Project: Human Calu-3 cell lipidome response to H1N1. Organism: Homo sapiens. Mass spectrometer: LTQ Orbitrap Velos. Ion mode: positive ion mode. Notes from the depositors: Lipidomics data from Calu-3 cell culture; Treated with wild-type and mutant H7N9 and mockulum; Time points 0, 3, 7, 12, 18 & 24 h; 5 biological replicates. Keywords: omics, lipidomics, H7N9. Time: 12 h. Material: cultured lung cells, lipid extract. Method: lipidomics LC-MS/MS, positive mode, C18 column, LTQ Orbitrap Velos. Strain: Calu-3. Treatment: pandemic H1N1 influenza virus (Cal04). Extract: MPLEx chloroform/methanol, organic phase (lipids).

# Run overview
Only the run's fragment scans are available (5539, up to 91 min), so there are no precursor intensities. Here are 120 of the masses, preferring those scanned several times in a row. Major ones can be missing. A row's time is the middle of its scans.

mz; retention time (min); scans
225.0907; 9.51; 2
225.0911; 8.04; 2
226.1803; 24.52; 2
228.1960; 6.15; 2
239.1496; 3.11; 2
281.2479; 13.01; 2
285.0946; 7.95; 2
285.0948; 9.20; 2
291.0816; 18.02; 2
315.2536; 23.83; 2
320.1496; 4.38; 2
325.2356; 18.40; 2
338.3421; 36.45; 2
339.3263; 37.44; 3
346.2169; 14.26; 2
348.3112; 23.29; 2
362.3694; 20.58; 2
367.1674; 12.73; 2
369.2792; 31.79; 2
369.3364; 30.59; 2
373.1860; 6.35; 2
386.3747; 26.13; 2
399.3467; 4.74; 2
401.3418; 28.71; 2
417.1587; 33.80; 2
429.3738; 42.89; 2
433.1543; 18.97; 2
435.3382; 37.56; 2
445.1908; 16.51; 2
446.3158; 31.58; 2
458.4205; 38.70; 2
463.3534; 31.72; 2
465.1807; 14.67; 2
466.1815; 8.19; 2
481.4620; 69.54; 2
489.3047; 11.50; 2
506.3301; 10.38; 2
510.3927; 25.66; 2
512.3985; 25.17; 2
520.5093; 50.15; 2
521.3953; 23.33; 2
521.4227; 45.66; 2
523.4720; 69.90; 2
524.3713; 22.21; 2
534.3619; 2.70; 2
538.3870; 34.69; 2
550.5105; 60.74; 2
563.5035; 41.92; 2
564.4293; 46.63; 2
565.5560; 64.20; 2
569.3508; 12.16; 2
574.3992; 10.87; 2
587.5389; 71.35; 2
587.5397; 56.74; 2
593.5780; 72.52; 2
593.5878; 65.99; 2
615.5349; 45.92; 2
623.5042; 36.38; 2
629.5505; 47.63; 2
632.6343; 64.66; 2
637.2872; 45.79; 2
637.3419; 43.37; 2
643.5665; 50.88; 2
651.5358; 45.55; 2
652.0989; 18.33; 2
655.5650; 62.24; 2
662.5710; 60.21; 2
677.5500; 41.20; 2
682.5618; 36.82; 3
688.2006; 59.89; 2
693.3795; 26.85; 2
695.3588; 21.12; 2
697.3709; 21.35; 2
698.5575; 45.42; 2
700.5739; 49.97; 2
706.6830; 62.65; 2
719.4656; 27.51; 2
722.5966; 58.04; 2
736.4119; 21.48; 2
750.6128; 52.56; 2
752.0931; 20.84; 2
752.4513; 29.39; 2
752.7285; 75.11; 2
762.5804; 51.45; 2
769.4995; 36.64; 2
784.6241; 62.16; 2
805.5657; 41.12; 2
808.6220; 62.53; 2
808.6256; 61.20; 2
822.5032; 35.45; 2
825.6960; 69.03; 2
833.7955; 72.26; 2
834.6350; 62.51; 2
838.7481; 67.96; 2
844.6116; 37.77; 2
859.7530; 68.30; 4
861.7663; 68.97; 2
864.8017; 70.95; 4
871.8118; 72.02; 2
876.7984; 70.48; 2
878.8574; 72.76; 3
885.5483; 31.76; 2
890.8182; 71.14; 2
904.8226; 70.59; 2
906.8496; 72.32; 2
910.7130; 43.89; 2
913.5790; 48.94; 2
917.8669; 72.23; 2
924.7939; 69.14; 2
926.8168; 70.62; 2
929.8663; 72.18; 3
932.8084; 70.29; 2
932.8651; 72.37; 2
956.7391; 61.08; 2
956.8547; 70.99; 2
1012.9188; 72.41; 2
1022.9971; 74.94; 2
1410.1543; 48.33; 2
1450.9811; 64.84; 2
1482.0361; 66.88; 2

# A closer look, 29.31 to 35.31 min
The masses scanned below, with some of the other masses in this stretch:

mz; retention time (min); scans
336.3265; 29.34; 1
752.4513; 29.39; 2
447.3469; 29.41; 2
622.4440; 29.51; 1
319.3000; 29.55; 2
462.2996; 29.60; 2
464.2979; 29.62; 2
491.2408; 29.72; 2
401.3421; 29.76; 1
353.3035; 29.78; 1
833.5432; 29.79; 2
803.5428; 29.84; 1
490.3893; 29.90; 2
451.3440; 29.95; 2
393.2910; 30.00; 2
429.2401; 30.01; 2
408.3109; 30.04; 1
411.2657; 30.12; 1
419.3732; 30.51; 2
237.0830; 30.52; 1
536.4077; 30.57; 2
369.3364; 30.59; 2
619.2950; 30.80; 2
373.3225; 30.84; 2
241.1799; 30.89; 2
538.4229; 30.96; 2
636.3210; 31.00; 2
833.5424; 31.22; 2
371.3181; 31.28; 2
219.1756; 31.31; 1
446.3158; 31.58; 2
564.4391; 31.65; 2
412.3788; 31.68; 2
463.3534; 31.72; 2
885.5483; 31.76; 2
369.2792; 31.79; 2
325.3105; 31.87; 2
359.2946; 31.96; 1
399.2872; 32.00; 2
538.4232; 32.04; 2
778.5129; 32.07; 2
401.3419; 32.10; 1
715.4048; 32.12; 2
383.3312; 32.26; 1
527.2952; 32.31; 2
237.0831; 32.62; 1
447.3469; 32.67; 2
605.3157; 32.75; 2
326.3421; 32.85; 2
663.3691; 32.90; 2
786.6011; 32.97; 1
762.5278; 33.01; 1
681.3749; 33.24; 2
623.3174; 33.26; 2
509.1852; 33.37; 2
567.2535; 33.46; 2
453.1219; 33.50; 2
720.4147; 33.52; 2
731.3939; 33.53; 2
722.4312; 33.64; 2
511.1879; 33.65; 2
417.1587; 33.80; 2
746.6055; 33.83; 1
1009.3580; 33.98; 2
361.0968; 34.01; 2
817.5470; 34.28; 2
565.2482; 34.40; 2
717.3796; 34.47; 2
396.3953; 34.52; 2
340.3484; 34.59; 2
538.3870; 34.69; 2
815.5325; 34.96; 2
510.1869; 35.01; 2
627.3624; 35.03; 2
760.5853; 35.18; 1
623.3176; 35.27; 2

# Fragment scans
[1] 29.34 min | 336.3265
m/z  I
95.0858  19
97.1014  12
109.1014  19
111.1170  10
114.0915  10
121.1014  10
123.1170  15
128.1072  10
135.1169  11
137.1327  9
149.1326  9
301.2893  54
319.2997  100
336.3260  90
Composition C22H42NO+; not identified further.
Assigned peaks:
  m/z 95.0858 C7H11+
  m/z 97.1014 C7H13+
  m/z 109.1014 C8H13+
  m/z 111.1170 C8H15+
  m/z 114.0915 C6H12NO+
  m/z 121.1014 C9H13+
  m/z 123.1170 C9H15+
  m/z 128.1072 C7H14NO+
  m/z 135.1169 C10H15+
  m/z 137.1327 C10H17+
  m/z 149.1326 C11H17+
  m/z 301.2893 C22H37+
  m/z 319.2997 C22H39O+
  m/z 336.3260 C22H42NO+ (precursor)

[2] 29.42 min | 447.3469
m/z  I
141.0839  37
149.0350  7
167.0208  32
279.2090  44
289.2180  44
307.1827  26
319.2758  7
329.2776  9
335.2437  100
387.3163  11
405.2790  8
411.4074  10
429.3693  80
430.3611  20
Best ion formula, uncertain: C28H47O4+. Much of the strong signal is not assigned to this ion.

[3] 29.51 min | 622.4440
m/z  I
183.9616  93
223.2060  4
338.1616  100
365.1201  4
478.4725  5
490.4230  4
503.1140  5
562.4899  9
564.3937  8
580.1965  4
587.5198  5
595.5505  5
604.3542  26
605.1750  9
Best ion formula, uncertain: C32H65NO8P+. A better scan would help confirm this.

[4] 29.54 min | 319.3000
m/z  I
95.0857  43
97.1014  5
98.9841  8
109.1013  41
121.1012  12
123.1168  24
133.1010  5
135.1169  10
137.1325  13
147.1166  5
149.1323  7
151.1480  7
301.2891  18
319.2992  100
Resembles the [M+H-H2O]+ spectrum of FA 18:2 (m/z 263.2369); the precursor differs by +C4H8. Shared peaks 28, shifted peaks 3. That gives C22H39O+. Likely change: C4H8 more (longer chain). The link is tentative.
Assigned peaks:
  m/z 95.0857 C7H11+
  m/z 97.1014 C7H13+
  m/z 109.1013 C8H13+
  m/z 121.1012 C9H13+
  m/z 123.1168 C9H15+
  m/z 133.1010 C10H13+
  m/z 135.1169 C10H15+
  m/z 137.1325 C10H17+
  m/z 147.1166 C11H15+
  m/z 149.1323 C11H17+
  m/z 151.1480 C11H19+
  m/z 301.2891 C22H37+
  m/z 319.2992 C22H39O+ (precursor)

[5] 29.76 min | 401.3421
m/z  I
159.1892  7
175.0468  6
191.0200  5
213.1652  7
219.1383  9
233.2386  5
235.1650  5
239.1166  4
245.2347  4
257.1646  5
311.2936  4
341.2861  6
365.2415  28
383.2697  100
Best ion formula, uncertain: C27H45O2+. Much of the strong signal is not assigned to this ion.

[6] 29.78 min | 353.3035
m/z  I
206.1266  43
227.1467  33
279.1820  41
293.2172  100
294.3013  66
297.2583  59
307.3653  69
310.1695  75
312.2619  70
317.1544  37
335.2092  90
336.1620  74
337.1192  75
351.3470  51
Not annotated.

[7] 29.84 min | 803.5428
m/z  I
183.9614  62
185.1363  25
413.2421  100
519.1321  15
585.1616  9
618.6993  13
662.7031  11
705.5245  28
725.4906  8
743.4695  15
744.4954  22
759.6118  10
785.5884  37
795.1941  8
Best ion formula, uncertain: C48H76NaO8+. A better scan would help confirm this.

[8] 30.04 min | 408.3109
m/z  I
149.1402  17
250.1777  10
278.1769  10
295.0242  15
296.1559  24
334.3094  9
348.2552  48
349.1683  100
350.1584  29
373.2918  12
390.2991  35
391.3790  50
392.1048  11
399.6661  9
Neutral losses: H2O to 390.2991. Fragments with one fitting formula: 149.1402 C5H17N4O+.

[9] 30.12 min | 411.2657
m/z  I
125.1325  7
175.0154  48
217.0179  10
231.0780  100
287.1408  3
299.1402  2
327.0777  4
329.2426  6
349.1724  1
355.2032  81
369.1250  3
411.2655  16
Best ion formula, uncertain: C23H40O4P+.
Assigned peaks:
  m/z 125.1325 C9H17+
  m/z 175.0154 C6H8O4P+
  m/z 231.0780 C10H16O4P+
  m/z 355.2032 C19H32O4P+
  m/z 411.2655 C23H40O4P+ (precursor)
Structure candidates for C23H39O4P [M+H]+, most likely first:
  CCCCOP(=O)(OCCCC)Oc1ccc(C2CCC(CCC)CC2)cc1 (in silico) 0.16
  not listed 0.84

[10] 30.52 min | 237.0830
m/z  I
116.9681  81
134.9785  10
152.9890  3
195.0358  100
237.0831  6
Likely inorganic or metal-containing ion.

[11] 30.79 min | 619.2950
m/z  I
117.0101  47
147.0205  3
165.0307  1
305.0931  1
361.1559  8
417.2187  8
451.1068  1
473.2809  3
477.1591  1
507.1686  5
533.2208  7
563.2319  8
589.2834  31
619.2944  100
Neutral losses: CH2O to 589.2834, C4H8 to 563.2319. Formula candidates: C33H49O7P2+ 0.18.

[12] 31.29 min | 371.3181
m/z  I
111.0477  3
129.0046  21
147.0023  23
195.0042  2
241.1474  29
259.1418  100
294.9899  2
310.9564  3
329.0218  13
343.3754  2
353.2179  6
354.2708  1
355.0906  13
Composition C22H43O4+; not identified further. A better scan would help confirm this. Much of the strong signal is not assigned to this ion.

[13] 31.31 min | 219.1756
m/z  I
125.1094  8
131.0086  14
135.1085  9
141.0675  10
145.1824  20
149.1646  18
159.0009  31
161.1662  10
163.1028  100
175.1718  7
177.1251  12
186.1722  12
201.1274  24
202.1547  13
Best ion formula, uncertain: C15H23O+. A better scan would help confirm this. Much of the strong signal is not assigned to this ion.

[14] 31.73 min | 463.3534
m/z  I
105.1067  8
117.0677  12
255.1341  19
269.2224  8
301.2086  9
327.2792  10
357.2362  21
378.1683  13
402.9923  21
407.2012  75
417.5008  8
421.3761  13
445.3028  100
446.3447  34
Best ion formula, uncertain: C27H47N2O4+. A better scan would help confirm this. Much of the strong signal is not assigned to this ion.

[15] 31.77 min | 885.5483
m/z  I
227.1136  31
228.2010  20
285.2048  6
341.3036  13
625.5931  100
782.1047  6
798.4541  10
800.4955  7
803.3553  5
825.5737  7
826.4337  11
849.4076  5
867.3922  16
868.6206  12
Tentatively the lipid PI 38:5 (C47H81O13P, [M+H]+). A better scan would help confirm this.
Assigned peaks:
  m/z 227.1136 C8H19O7+
  m/z 285.2048 C16H29O4+
  m/z 341.3036 C21H41O3+
  m/z 625.5931 C43H77O2+

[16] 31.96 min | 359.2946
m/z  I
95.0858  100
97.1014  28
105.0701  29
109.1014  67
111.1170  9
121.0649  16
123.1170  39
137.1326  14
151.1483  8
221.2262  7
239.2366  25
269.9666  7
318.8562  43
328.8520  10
Composition C24H39O2+; not identified further.
Assigned peaks:
  m/z 95.0858 C7H11+
  m/z 97.1014 C7H13+
  m/z 105.0701 C8H9+
  m/z 109.1014 C8H13+
  m/z 111.1170 C8H15+
  m/z 121.0649 C8H9O+
  m/z 123.1170 C9H15+
  m/z 137.1326 C10H17+
  m/z 151.1483 C11H19+
  m/z 221.2262 C16H29+
  m/z 239.2366 C16H31O+
Structure candidates, most likely first:
  1-Phenyloctadecane-1,3-dione, CCCCCCCCCCCCCCCC(=O)CC(=O)c1ccccc1 as [M+H]+ 0.13
  [(2R)-2-hydroxy-2-phenylethyl] hexadecanoate, CCCCCCCCCCCCCCCC(=O)OCC(O)c1ccccc1 as [M+H-H2O]+ 0.04
  (4-ethenylphenyl) hexadecanoate, C=Cc1ccc(OC(=O)CCCCCCCCCCCCCCC)cc1 as [M+H]+ 0.03
  [(Z)-2-phenylethenyl] hexadecanoate, CCCCCCCCCCCCCCCC(=O)OC=Cc1ccccc1 as [M+H]+ (in silico) 0.03
  not listed 0.77

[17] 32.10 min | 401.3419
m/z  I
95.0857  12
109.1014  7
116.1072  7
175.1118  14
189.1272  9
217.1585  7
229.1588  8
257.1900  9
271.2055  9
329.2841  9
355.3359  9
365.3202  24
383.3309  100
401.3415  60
Composition C27H45O2+; not identified further. Likely class: Steroids and steroid derivatives.
Assigned peaks:
  m/z 95.0857 C7H11+
  m/z 109.1014 C8H13+
  m/z 175.1118 C12H15O+
  m/z 189.1272 C13H17O+
  m/z 217.1585 C15H21O+
  m/z 229.1588 C16H21O+
  m/z 257.1900 C18H25O+
  m/z 271.2055 C19H27O+
  m/z 329.2841 C23H37O+
  m/z 355.3359 C26H43+
  m/z 365.3202 C27H41+
  m/z 383.3309 C27H43O+
  m/z 401.3415 C27H45O2+ (precursor)

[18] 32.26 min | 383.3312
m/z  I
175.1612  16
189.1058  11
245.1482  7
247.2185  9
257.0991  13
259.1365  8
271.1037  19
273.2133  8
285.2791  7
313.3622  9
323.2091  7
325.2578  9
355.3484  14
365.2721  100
Composition C27H43O+; not identified further. A better scan would help confirm this. Much of the strong signal is not assigned to this ion.

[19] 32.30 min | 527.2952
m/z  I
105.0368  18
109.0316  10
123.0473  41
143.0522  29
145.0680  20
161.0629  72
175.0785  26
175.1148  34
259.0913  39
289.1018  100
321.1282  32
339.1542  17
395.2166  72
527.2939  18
Formula candidates: C30H43N2O4S+ 0.09.

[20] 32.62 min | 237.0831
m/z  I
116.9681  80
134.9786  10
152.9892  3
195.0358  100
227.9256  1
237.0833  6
Likely inorganic or metal-containing ion.

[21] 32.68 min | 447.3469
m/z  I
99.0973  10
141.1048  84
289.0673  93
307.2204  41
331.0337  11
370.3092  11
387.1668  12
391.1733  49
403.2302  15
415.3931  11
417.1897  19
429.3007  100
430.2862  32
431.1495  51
Best ion formula, uncertain: C28H47O4+. Much of the strong signal is not assigned to this ion.

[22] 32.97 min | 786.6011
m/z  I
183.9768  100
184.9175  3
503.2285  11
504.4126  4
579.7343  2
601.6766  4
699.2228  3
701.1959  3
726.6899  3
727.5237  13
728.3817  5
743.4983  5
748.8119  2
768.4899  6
Best ion formula, uncertain: C44H85NO8P+.

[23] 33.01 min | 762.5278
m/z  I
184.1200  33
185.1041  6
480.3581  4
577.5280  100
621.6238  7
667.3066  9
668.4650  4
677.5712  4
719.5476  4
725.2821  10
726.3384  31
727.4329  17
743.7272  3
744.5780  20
Best ion formula, uncertain: C40H77NO10P+.

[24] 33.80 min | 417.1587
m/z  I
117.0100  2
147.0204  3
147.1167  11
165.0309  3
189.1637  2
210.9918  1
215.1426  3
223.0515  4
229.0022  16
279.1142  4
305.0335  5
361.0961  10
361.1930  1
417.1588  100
[M+H]+ of C19H30O6P2; a weak lead is CC(C)(C)c1ccc(OP2OCC3(COP(O)OC3)CO2)c(C(C)(C)C)c1 or something close to it.
Assigned peaks:
  m/z 147.0204 C5H8O3P+
  m/z 147.1167 C11H15+
  m/z 189.1637 C14H21+
  m/z 210.9918 C5H9O5P2+
  m/z 215.1426 C15H19O+
  m/z 223.0515 C11H12O3P+
  m/z 229.0022 C5H11O6P2+
  m/z 279.1142 C15H20O3P+
  m/z 305.0335 C11H15O6P2+
  m/z 361.0961 C15H23O6P2+
  m/z 417.1588 C19H31O6P2+ (precursor)
Structure candidates for C19H30O6P2 [M+H]+, most likely first:
  CC(C)(C)c1ccc(OP2OCC3(COP(O)OC3)CO2)c(C(C)(C)C)c1 0.35
  not listed 0.65

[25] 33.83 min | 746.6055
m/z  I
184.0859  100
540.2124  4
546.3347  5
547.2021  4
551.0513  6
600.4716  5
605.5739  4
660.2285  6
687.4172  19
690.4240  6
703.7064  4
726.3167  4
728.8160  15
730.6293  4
Best ion formula, uncertain: C42H85NO7P+.

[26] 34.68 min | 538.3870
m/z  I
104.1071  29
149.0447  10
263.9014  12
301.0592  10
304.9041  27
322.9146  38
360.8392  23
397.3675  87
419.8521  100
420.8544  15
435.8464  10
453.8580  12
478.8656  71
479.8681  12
lysophosphatidylethanolamine; LPE 22:0; C27H56NO7P; [M+H]+.
Assigned peaks:
  m/z 397.3675 C25H49O3+

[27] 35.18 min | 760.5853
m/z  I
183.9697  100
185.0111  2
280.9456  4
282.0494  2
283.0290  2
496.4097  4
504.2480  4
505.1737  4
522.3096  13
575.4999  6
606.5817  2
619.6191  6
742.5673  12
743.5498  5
Composition C42H83NO8P+; not identified further. A better scan would help confirm this. Much of the strong signal is not assigned to this ion.

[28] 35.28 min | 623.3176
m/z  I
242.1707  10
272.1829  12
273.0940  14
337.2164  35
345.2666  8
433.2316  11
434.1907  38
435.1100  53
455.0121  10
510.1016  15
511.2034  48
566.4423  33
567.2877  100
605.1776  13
Best ion formula, uncertain: C33H51O7P2+. The selected precursor is its M+2 isotope peak.

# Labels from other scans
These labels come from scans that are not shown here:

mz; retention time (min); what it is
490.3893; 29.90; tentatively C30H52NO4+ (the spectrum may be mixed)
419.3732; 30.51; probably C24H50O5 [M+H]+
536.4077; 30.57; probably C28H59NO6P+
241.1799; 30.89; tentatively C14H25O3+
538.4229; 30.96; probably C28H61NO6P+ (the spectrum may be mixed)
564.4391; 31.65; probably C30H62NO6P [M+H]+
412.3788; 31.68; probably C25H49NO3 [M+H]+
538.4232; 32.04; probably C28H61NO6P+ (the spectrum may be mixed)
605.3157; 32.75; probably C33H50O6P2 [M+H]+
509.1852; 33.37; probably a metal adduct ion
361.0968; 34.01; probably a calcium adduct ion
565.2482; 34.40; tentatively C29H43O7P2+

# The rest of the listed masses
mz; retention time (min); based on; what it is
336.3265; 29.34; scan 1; C22H42NO+
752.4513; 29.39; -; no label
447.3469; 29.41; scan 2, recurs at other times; tentatively C28H47O4+ (the spectrum may be mixed) (perhaps background, or a peak's tail)
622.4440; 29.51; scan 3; tentatively C32H65NO8P+
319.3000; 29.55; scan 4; C22H39O+
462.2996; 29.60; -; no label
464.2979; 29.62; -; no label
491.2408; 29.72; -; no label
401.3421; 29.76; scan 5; tentatively C27H45O2+ (the spectrum may be mixed)
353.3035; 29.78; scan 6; no label
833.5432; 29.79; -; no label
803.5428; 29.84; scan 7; tentatively C48H76NaO8+
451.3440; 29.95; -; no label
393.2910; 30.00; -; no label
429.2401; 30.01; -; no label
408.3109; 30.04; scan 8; no label
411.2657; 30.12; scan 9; tentatively C23H40O4P+
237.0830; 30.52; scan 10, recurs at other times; probably an inorganic or metal-containing ion (perhaps background, or a peak's tail)
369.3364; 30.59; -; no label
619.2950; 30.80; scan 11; no label
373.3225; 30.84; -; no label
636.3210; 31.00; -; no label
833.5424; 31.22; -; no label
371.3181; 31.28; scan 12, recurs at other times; probably C22H43O4+ (the spectrum may be mixed) (perhaps background, or a peak's tail)
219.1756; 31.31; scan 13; tentatively C15H23O+ (the spectrum may be mixed)
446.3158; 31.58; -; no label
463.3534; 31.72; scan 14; tentatively C27H47N2O4+ (the spectrum may be mixed)
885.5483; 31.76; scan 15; tentatively PI 38:5, C47H81O13P [M+H]+
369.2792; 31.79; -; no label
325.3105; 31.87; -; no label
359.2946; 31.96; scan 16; C24H39O2+
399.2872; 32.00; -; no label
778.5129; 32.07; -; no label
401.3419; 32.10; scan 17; C27H45O2+
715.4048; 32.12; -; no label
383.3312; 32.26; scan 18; probably C27H43O+ (the spectrum may be mixed)
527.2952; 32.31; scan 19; no label
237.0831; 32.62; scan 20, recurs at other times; probably an inorganic or metal-containing ion (perhaps background, or a peak's tail)
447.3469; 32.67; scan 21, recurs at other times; tentatively C28H47O4+ (the spectrum may be mixed) (perhaps background, or a peak's tail)
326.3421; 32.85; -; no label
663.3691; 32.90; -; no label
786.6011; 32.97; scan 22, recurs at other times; tentatively C44H85NO8P+ (perhaps background, or a peak's tail)
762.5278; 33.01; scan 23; tentatively C40H77NO10P+
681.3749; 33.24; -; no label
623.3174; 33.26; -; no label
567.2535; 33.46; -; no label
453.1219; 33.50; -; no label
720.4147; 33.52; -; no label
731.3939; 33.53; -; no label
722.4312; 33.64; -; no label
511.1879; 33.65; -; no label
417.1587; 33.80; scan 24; tentatively CC(C)(C)c1ccc(OP2OCC3(COP(O)OC3)CO2)c(C(C)(C)C)c1 or an isomer, C19H30O6P2 [M+H]+, usually a lab contaminant
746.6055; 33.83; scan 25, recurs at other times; tentatively C42H85NO7P+ (perhaps background, or a peak's tail)
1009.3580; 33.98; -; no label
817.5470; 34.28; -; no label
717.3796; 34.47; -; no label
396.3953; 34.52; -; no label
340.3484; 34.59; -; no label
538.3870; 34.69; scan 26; LPE 22:0, C27H56NO7P [M+H]+
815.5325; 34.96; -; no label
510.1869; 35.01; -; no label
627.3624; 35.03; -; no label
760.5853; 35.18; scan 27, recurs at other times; probably C42H83NO8P+ (the spectrum may be mixed) (perhaps background, or a peak's tail)
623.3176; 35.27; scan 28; perhaps an isotope peak of C33H51O7P2+